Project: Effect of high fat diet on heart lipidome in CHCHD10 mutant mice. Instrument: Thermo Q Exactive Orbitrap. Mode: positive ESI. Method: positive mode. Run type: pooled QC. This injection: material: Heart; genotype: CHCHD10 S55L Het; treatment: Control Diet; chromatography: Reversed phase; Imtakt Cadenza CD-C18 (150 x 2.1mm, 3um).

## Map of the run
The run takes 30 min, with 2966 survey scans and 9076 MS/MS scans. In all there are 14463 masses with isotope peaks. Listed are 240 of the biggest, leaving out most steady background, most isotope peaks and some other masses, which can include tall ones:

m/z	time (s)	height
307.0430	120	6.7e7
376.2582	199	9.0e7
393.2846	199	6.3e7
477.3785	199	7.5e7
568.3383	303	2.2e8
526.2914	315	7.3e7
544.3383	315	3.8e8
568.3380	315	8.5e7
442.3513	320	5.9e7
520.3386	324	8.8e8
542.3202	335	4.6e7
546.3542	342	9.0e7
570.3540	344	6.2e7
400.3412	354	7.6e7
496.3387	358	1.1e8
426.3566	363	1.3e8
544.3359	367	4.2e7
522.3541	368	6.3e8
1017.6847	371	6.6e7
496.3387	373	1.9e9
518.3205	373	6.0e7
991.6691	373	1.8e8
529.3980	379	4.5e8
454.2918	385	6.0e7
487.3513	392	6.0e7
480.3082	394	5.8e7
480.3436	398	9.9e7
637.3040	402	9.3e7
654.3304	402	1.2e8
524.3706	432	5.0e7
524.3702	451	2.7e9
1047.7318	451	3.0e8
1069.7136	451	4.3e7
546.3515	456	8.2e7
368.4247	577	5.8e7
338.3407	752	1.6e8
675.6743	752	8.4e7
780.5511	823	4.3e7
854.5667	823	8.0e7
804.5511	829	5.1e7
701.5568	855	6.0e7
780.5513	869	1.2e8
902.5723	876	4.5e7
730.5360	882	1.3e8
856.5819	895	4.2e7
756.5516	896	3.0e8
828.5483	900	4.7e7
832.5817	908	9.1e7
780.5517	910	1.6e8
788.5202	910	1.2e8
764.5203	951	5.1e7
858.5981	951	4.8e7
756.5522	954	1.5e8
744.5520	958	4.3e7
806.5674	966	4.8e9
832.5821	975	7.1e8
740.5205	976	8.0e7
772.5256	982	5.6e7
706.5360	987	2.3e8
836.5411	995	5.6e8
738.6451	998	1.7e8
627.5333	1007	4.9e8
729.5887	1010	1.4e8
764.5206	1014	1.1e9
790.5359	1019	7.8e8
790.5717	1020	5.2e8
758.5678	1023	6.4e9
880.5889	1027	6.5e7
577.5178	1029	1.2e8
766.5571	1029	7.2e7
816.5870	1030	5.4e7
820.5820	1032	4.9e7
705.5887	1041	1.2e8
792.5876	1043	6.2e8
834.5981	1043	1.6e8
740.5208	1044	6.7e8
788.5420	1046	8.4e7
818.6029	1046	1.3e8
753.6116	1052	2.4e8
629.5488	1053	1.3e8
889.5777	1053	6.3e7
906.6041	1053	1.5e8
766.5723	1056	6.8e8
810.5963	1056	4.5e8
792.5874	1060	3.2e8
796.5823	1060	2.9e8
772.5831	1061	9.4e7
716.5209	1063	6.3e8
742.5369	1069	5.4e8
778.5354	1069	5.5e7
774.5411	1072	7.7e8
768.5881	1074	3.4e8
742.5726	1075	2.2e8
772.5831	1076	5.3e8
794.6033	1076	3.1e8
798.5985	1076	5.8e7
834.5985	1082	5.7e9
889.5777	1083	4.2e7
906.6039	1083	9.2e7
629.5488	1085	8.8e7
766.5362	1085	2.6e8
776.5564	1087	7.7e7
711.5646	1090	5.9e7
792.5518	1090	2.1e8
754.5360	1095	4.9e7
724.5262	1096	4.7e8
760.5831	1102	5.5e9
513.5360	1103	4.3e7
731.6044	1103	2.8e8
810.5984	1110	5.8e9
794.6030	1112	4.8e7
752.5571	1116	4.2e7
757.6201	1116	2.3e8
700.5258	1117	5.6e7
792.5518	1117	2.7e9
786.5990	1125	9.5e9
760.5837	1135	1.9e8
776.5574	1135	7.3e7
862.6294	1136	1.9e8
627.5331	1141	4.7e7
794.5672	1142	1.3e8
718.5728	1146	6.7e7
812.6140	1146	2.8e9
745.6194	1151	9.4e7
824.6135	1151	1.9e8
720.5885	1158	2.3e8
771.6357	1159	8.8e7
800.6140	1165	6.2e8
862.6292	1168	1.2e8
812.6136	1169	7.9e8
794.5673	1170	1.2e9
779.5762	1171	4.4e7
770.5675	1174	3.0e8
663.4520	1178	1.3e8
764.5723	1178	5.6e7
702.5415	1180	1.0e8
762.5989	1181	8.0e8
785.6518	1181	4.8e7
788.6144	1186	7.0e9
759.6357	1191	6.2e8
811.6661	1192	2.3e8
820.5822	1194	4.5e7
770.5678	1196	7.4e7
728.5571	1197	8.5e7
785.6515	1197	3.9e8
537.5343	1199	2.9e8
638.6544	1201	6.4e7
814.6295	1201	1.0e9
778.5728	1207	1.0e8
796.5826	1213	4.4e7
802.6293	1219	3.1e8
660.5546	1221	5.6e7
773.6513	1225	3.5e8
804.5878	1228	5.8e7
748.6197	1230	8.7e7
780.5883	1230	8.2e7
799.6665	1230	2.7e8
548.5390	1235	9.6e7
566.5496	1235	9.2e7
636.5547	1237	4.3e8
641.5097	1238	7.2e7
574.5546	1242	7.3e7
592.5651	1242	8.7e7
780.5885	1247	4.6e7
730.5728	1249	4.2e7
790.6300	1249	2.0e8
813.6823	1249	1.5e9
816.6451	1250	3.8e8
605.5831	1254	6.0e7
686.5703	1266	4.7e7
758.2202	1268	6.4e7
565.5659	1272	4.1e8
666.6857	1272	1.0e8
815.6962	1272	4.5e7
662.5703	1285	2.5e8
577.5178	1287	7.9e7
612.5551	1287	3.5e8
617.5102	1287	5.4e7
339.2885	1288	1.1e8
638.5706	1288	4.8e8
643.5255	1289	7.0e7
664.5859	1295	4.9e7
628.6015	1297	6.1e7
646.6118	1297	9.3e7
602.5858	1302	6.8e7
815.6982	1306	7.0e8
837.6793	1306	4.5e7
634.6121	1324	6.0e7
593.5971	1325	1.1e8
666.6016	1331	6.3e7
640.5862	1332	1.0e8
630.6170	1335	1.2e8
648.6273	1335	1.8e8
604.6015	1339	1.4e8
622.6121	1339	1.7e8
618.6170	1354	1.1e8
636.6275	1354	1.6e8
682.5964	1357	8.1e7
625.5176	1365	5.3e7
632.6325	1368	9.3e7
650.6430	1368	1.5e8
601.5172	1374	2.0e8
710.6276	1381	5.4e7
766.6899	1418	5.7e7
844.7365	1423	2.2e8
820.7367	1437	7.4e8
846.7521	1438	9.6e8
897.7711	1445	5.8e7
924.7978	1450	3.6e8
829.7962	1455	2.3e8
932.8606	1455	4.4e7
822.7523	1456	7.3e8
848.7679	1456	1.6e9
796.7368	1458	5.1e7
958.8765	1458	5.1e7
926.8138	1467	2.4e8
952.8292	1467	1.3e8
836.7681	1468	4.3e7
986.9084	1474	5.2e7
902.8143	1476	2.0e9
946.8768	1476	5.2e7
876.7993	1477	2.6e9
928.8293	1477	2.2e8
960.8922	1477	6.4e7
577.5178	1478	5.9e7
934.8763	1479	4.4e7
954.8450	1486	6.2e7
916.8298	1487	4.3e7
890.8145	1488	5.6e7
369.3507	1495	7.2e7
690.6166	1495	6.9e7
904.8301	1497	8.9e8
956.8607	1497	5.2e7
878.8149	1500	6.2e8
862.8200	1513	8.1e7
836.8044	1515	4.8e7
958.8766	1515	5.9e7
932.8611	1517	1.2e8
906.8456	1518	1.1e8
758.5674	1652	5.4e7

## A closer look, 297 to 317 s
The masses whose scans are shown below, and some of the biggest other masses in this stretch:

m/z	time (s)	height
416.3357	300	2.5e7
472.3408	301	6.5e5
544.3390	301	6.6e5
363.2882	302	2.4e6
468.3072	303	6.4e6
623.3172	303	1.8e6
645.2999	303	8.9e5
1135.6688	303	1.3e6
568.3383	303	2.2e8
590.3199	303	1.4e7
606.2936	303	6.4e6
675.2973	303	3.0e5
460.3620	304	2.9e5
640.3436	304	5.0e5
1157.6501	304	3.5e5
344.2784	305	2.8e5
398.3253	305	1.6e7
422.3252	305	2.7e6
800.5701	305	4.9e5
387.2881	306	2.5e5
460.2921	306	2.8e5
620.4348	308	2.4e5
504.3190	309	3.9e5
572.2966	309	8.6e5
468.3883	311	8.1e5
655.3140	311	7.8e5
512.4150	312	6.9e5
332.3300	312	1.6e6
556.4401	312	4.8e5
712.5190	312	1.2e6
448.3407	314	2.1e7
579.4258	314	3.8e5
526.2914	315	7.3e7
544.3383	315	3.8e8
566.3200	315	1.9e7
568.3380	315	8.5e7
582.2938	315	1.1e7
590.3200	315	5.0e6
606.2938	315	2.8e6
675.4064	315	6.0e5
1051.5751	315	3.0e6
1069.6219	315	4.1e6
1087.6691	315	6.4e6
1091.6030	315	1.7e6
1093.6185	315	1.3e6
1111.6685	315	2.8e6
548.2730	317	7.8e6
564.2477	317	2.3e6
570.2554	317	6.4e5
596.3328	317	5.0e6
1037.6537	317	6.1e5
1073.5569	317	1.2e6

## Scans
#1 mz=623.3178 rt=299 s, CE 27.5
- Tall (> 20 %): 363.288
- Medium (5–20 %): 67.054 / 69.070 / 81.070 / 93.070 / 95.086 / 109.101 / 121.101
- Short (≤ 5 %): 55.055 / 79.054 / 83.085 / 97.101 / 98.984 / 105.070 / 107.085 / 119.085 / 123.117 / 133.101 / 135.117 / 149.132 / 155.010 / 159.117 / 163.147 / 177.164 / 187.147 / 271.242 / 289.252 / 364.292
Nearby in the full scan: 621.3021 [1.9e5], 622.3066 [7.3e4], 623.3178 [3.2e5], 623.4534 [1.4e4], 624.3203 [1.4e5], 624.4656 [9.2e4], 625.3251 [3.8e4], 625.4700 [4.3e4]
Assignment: Likely the lipid LPI 20:3 (C29H51O12P, [M+H]+). Estimated probability 0.71.
Assigned peaks:
  67.054 C5H7+
  69.070 C5H9+
  81.070 C6H9+
  93.070 C7H9+
  95.086 C7H11+
  109.101 C8H13+
  121.101 C9H13+
  123.117 C9H15+
  135.117 C10H15+
  363.288 C23H39O3+

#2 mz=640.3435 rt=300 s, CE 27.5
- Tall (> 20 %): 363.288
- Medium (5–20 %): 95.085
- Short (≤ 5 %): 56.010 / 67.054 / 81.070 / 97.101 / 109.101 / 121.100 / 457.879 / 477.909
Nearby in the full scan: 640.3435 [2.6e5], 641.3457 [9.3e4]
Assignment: Appears at about the same time as scan 1, and the two masses fit one molecule, C29H51O12P, as [M+H]+ there and [M+NH4]+ here. Tentatively the lipid LPI 20:3 (C29H51O12P, [M+NH4]+). This ion alone may not settle the call. Estimated probability 0.54.
Assigned peaks:
  95.085 C7H11+
  363.288 C23H39O3+

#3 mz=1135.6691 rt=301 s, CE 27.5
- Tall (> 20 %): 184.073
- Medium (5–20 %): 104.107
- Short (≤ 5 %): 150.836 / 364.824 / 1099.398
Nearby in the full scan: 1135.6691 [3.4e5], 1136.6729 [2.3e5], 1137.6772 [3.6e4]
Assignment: Likely the lipid LPC 22:6 (C30H50NO7P, [2M+H]+). This ion alone may not settle the call. Estimated probability 0.78.
Assigned peaks:
  104.107 C5H14NO+

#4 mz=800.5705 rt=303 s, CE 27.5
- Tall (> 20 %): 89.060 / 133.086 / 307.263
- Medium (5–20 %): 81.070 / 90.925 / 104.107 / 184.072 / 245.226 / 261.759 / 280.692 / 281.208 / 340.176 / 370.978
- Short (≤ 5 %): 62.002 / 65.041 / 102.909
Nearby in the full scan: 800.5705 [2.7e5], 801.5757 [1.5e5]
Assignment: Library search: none. Formula: undetermined. Fragments with one fitting formula: 133.086 C6H13O3+, 104.107 C5H14NO+, 89.060 C4H9O2+, 81.070 C6H9+. Commonly read as 133.086 (polyethylene glycol unit), 89.060 (polyethylene glycol unit), though other structures fit.

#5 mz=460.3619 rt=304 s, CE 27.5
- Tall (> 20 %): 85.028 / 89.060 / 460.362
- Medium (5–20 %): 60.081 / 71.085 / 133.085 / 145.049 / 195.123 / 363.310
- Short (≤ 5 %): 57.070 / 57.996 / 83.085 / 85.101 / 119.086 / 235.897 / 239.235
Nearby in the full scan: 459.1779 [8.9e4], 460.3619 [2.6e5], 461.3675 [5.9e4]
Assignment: [M+H]+ of CAR 18:0;O2, C25H49NO6 (rule-based lipid annotation).
Assigned peaks:
  57.070 C4H9+
  60.081 C3H10N+
  71.085 C5H11+
  83.085 C6H11+
  85.028 C4H5O2+
  85.101 C6H13+
  119.086 C9H11+
  145.049 C6H9O4+
  195.123 C8H19O5+
  363.310 C20H43O5+ (loss of C5H7NO)
  460.362 C25H50NO6+ (precursor)

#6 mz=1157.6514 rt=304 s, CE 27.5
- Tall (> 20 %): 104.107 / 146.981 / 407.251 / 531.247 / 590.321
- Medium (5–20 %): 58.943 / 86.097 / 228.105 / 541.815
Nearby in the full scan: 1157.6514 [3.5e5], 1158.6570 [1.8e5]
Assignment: Elutes with scan 3, and the two masses fit one molecule, C30H50NO7P, as [2M+H]+ there and [2M+Na]+ here. That would make the ion C60H100N2NaO14P2+.
Assigned peaks:
  86.097 C5H12N+
  104.107 C5H14NO+
  146.981 C2H5NaO4P+

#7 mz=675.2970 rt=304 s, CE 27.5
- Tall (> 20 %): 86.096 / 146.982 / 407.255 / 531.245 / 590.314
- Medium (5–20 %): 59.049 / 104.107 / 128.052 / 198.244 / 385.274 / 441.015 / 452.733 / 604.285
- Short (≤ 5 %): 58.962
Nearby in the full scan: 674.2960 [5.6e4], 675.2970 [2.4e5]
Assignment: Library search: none. Formula: undetermined. Fragments with one fitting formula: 104.107 C5H14NO+, 86.096 C5H12N+, 59.049 C3H7O+. Commonly read as 86.096 (leucine or isoleucine immonium), though other structures fit.

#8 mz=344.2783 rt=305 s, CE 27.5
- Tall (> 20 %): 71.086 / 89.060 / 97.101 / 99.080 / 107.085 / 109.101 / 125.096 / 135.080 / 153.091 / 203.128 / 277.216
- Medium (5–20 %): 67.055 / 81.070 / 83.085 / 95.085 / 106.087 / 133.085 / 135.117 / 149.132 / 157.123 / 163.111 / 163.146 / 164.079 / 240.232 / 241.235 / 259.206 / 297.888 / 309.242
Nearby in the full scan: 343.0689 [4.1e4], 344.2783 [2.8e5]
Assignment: The ion is C19H38NO4+. Estimated probability 0.97. Likely class: Fatty Acyls.
Assigned peaks:
  67.055 C5H7+
  71.086 C5H11+
  81.070 C6H9+
  83.085 C6H11+
  95.085 C7H11+
  97.101 C7H13+
  99.080 C6H11O+
  107.085 C8H11+
  109.101 C8H13+
  125.096 C8H13O+
  135.080 C9H11O+
  135.117 C10H15+
  149.132 C11H17+
  153.091 C9H13O2+
  157.123 C9H17O2+
  163.111 C11H15O+
  203.128 C10H19O4+
  240.232 C15H30NO+
  259.206 C18H27O+
  277.216 C18H29O2+
  309.242 C19H33O3+ (loss of H2O + NH3)

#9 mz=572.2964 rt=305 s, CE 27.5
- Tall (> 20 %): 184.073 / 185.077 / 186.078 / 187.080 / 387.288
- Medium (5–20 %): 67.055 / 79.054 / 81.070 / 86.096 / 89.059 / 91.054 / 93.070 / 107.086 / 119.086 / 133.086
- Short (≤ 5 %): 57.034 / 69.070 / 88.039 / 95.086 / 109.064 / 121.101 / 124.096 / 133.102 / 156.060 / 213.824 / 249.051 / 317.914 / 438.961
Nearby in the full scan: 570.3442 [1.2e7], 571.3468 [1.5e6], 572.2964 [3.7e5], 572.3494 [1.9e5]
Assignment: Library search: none. Formula: undetermined. Fragments with one fitting formula: 133.086 C6H13O3+, 119.086 C9H11+, 107.086 C8H11+, 93.070 C7H9+, 91.054 C7H7+, 89.059 C4H9O2+, 86.096 C5H12N+, 81.070 C6H9+, 79.054 C6H7+, 67.055 C5H7+. Commonly read as 133.086 (polyethylene glycol unit), though other structures fit.

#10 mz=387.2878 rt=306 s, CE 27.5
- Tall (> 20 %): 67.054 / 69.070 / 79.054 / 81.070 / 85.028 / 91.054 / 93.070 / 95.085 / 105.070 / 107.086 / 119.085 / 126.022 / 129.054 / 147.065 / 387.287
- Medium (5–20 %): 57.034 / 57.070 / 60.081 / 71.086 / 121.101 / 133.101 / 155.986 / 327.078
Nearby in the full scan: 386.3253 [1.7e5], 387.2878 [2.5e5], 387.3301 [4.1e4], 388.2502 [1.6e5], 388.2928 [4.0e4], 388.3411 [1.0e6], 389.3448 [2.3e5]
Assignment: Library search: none. Formula: undetermined. Fragments with one fitting formula: 147.065 C6H11O4+, 133.101 C10H13+, 129.054 C6H9O3+, 121.101 C9H13+, 119.085 C9H11+, 107.086 C8H11+, 105.070 C8H9+, 95.085 C7H11+, 93.070 C7H9+, 91.054 C7H7+, 85.028 C4H5O2+, 81.070 C6H9+, 79.054 C6H7+, 71.086 C5H11+, 69.070 C5H9+, 67.054 C5H7+, 60.081 C3H10N+, 57.070 C4H9+, 57.034 C3H5O+. Commonly read as 91.054 (benzyl or tropylium), 85.028 (the acylcarnitine marker), though other structures fit.

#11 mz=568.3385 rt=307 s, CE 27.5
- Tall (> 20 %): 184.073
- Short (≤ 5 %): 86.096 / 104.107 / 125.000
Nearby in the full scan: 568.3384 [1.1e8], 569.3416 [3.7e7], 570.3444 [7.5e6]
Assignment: Appears at about the same time as scan 3, and together they fit one molecule, C30H50NO7P, as [2M+H]+ there and [M+H]+ here. Likely the lipid LPC 22:6 (C30H50NO7P, [M+H]+). Estimated probability 0.84.
Assigned peaks:
  86.096 C5H12N+

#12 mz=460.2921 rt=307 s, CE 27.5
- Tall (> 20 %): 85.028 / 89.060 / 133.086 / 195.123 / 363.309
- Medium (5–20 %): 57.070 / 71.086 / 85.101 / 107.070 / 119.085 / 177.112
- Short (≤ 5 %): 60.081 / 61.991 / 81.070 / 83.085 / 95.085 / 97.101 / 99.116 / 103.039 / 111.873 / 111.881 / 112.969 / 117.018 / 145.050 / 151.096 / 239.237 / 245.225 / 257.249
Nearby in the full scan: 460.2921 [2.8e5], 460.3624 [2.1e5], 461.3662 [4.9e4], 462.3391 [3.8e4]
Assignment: [M+NH4]+ of C20H42O8S; probably CCCCCCCCCCCCOCCOCCOCCOCCOS(=O)(=O)O or a near isomer. Estimated probability 0.73. Likely class: Organic sulfuric acids and derivatives.
Assigned peaks:
  57.070 C4H9+
  71.086 C5H11+
  85.028 C4H5O2+
  85.101 C6H13+
  89.060 C4H9O2+
  95.085 C7H11+
  97.101 C7H13+
  103.039 C4H7O3+
  107.070 C4H11O3+
  119.085 C9H11+
  133.086 C6H13O3+
  145.050 C6H9O4+
  177.112 C8H17O4+
  195.123 C8H19O5+
  363.309 C20H43O5+ (loss of H3NO3S)

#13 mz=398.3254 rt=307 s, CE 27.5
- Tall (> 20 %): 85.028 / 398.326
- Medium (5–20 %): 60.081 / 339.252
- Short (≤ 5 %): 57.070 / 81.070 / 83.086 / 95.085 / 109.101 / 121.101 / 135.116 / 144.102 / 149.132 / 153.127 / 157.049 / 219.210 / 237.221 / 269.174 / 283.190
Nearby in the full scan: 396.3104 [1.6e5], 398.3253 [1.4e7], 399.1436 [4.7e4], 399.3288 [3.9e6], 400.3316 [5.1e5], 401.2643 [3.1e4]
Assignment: The ion is C23H44NO4+. Estimated probability 1.00. Likely class: Fatty Acyls.
Assigned peaks:
  60.081 C3H10N+
  85.028 C4H5O2+
  339.252 C20H35O4+ (loss of C3H9N)
  398.326 C23H44NO4+ (precursor)

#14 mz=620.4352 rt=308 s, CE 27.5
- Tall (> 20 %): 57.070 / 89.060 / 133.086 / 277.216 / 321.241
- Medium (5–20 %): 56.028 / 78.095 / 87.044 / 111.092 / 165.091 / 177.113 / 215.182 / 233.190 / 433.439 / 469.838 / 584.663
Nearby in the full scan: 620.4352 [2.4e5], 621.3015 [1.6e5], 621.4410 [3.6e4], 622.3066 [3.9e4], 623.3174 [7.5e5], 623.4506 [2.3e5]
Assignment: Ion C32H62NO10+, likely [M+NH4]+ of C32H58O10; structure open. Estimated probability 0.94.
Assigned peaks:
  57.070 C4H9+
  87.044 C4H7O2+
  89.060 C4H9O2+
  133.086 C6H13O3+
  165.091 C10H13O2+
  177.113 C8H17O4+
  233.190 C16H25O+
  277.216 C18H29O2+
  321.241 C20H33O3+
  433.439 C30H57O+
Possible structures for C32H58O10 [M+NH4]+ (probability):
  48% Igepal CA, CC(C)(C)CC(C)(C)c1ccc(OCCOCCOCCOCCOCCOCCOCCOCCOCCO)cc1
  10% CCCCCCCCc1ccc(OCCOCCOCCOCCOCCOCCOCCOCCOCCO)cc1
  42% not listed

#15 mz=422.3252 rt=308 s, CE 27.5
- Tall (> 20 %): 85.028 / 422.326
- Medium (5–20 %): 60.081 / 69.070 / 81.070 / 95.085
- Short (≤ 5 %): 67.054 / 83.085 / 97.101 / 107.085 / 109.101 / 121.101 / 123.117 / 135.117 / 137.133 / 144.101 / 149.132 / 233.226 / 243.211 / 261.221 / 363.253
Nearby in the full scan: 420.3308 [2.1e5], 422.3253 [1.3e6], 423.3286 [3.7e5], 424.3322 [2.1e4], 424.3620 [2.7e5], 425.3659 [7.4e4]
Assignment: Level 3: CAR 18:3 | C25H43NO4 | [M+H]+.
Assigned peaks:
  60.081 C3H10N+
  69.070 C5H9+
  81.070 C6H9+
  83.085 C6H11+
  85.028 C4H5O2+
  95.085 C7H11+
  109.101 C8H13+
  135.117 C10H15+
  363.253 C22H35O4+ (loss of C3H9N)
  422.326 C25H44NO4+ (precursor)

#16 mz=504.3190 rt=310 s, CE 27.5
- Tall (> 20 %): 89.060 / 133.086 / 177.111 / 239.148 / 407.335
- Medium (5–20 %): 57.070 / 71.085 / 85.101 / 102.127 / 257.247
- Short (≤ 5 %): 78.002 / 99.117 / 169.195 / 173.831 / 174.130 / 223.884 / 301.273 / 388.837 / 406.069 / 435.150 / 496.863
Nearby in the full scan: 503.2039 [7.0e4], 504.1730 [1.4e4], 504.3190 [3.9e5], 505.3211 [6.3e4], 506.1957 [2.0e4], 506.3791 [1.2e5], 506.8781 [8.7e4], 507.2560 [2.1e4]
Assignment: [M+NH4]+ of C22H46O9S; probably C12-alkyl-5-ethoxy-sulfate, CCCCCCCCCCCCOCCOCCOCCOCCOCCOS(=O)(=O)O or a near isomer. Estimated probability 0.72. Likely class: Organic sulfuric acids and derivatives.
Assigned peaks:
  57.070 C4H9+
  71.085 C5H11+
  85.101 C6H13+
  89.060 C4H9O2+
  133.086 C6H13O3+
  169.195 C12H25+
  177.111 C8H17O4+
  239.148 C10H23O6+
  257.247 C16H33O2+
  407.335 C22H47O6+ (loss of H3NO3S)

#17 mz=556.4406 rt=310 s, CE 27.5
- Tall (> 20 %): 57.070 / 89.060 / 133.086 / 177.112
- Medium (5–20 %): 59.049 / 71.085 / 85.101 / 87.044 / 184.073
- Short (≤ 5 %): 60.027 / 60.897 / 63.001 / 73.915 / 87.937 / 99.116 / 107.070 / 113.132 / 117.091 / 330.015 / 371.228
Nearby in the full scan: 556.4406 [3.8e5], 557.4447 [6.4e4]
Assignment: Tentatively Octaethylene glycol monododecyl ether, CCCCCCCCCCCCOCCOCCOCCOCCOCCOCCOCCOCCO or a related isomer (C28H58O9, [M+NH4]+). Estimated probability 0.53. Likely class: Organooxygen compounds.
Assigned peaks:
  57.070 C4H9+
  59.049 C3H7O+
  71.085 C5H11+
  85.101 C6H13+
  87.044 C4H7O2+
  89.060 C4H9O2+
  99.116 C7H15+
  113.132 C8H17+
  117.091 C6H13O2+
  133.086 C6H13O3+
  177.112 C8H17O4+
Possible structures for C28H58O9 [M+NH4]+ (probability):
  43% Octaethylene glycol monododecyl ether, CCCCCCCCCCCCOCCOCCOCCOCCOCCOCCOCCOCCO
  57% not listed

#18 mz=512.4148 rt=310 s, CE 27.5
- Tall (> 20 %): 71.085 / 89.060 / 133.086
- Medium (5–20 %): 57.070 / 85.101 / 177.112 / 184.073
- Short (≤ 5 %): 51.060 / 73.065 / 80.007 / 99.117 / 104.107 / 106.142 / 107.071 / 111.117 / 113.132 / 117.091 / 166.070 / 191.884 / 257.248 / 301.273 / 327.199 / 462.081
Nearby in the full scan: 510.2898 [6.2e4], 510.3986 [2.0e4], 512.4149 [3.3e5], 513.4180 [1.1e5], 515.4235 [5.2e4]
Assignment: Tentatively Dodecylheptaglycol, CCCCCCCCCCCCOCCOCCOCCOCCOCCOCCOCCO or a related isomer (C26H54O8, [M+NH4]+). Estimated probability 0.52. Likely class: Organooxygen compounds.
Assigned peaks:
  57.070 C4H9+
  71.085 C5H11+
  73.065 C4H9O+
  85.101 C6H13+
  89.060 C4H9O2+
  99.117 C7H15+
  133.086 C6H13O3+
  177.112 C8H17O4+

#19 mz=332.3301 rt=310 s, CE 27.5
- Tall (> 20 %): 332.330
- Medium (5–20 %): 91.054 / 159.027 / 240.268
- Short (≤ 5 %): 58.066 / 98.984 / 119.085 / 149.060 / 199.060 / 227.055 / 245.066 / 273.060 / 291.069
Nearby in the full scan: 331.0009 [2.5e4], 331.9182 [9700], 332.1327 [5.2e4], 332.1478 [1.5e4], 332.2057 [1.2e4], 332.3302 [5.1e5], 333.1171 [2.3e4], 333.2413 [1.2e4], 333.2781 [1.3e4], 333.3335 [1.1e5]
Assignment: [M]+ of C23H42N: Benzyl-dimethyl-tetradecylammonium, CCCCCCCCCCCCCC[N+](C)(C)Cc1ccccc1, or an isomer much like it. Estimated probability 0.91. Likely class: Benzene and substituted derivatives.
Assigned peaks:
  58.066 C3H8N+
  91.054 C7H7+
  240.268 C16H34N+ (loss of C7H8)
  332.330 C23H42N+ (precursor)

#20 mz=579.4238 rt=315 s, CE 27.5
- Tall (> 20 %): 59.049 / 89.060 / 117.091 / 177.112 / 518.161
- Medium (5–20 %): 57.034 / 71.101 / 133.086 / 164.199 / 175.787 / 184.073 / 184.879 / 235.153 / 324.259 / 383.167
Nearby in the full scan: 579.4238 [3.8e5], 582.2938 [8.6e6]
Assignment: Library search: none. Formula candidates: C34H59O7+, score 0.81. Top candidate: [M+H]+ of C34H58O7. Assuming C34H59O7+: peaks explained: 235.153 C11H23O5+, 117.091 C6H13O2+, 59.049 C3H7O+, 57.034 C3H5O+.

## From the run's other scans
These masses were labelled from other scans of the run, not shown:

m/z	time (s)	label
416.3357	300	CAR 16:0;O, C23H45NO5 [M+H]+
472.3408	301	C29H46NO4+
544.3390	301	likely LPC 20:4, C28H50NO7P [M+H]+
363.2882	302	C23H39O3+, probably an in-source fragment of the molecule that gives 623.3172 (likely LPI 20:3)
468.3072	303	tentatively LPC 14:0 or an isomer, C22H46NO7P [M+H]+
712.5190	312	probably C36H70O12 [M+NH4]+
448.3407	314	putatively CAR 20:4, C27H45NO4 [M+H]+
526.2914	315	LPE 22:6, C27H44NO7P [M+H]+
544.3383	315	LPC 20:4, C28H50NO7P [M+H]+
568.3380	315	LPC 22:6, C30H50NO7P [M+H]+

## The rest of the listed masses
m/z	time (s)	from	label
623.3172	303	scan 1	likely LPI 20:3, C29H51O12P [M+H]+
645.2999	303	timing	probably [M+Na]+ of the molecule that gives 623.3172 (likely LPI 20:3)
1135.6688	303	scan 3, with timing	probably [2M+H]+ of the molecule that gives 568.3383 (likely LPC 22:6)
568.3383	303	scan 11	likely LPC 22:6, C30H50NO7P [M+H]+
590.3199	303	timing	probably [M+Na]+ of the molecule that gives 568.3383 (likely LPC 22:6)
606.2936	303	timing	probably [M+K]+ of the molecule that gives 568.3383 (likely LPC 22:6)
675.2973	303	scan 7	unknown
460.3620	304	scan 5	CAR 18:0;O2, C25H49NO6 [M+H]+
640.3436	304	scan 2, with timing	probably [M+NH4]+ of the molecule that gives 623.3172 (likely LPI 20:3)
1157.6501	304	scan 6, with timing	probably [2M+Na]+ of the molecule that gives 568.3383 (likely LPC 22:6)
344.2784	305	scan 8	C19H38NO4+
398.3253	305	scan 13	C23H44NO4+
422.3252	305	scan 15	CAR 18:3, C25H43NO4 [M+H]+
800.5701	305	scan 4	unknown
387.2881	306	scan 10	unknown
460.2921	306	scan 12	likely CCCCCCCCCCCCOCCOCCOCCOCCOS(=O)(=O)O or an isomer, C20H42O8S [M+NH4]+, usually a lab contaminant
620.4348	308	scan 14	probably C32H58O10 [M+NH4]+
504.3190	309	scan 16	likely C12-alkyl-5-ethoxy-sulfate or an isomer, C22H46O9S [M+NH4]+, usually a lab contaminant
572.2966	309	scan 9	unknown
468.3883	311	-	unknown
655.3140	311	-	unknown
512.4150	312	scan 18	tentatively Dodecylheptaglycol or an isomer, C26H54O8 [M+NH4]+, usually a lab contaminant
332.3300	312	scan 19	Benzyl-dimethyl-tetradecylammonium or an isomer, C23H42N [M]+, usually a lab contaminant
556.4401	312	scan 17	tentatively Octaethylene glycol monododecyl ether or an isomer, C28H58O9 [M+NH4]+, usually a lab contaminant
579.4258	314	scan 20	unknown
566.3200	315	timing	probably [M+Na]+ of the molecule that gives 544.3383 (LPC 20:4)
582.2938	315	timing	probably [M+K]+ of the molecule that gives 544.3383 (LPC 20:4)
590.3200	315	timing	probably [M+Na]+ of the molecule that gives 568.3380 (LPC 22:6)
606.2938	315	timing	probably [M+K]+ of the molecule that gives 568.3380 (LPC 22:6)
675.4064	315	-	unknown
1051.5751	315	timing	probably [2M+H]+ of the molecule that gives 526.2914 (LPE 22:6)
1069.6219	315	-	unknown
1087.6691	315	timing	probably [2M+H]+ of the molecule that gives 544.3383 (LPC 20:4)
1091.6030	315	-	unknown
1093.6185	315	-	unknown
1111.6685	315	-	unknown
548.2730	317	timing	probably [M+Na]+ of the molecule that gives 526.2914 (LPE 22:6)
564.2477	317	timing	probably [M+K]+ of the molecule that gives 526.2914 (LPE 22:6)
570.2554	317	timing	probably [M+2Na-H]+ of the molecule that gives 526.2914 (LPE 22:6)
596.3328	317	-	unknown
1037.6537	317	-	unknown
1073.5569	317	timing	probably [2M+Na]+ of the molecule that gives 526.2914 (LPE 22:6)

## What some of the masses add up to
- At 303 s, 4 masses probably come from one molecule, likely LPI 20:3 (C29H51O12P): 623.3172 [M+H]+, 645.2999 [M+Na]+, 640.3436 [M+NH4]+ and 363.2882 fragment.
- At 303 s, 5 masses probably come from one molecule, likely LPC 22:6 (C30H50NO7P): 568.3383 [M+H]+, 590.3199 [M+Na]+, 606.2936 [M+K]+, 1135.6688 [2M+H]+ and 1157.6501 [2M+Na]+.
- At 315 s, 4 masses probably come from one molecule, LPC 20:4 (C28H50NO7P): 544.3383 [M+H]+, 566.3200 [M+Na]+, 582.2938 [M+K]+ and 1087.6691 [2M+H]+.
- At 315 s, 3 masses probably come from one molecule, LPC 22:6 (C30H50NO7P): 568.3380 [M+H]+, 590.3200 [M+Na]+ and 606.2938 [M+K]+.
- At 315 s, 6 masses probably come from one molecule, LPE 22:6 (C27H44NO7P): 526.2914 [M+H]+, 548.2730 [M+Na]+, 564.2477 [M+K]+, 570.2554 [M+2Na-H]+, 1051.5751 [2M+H]+ and 1073.5569 [2M+Na]+.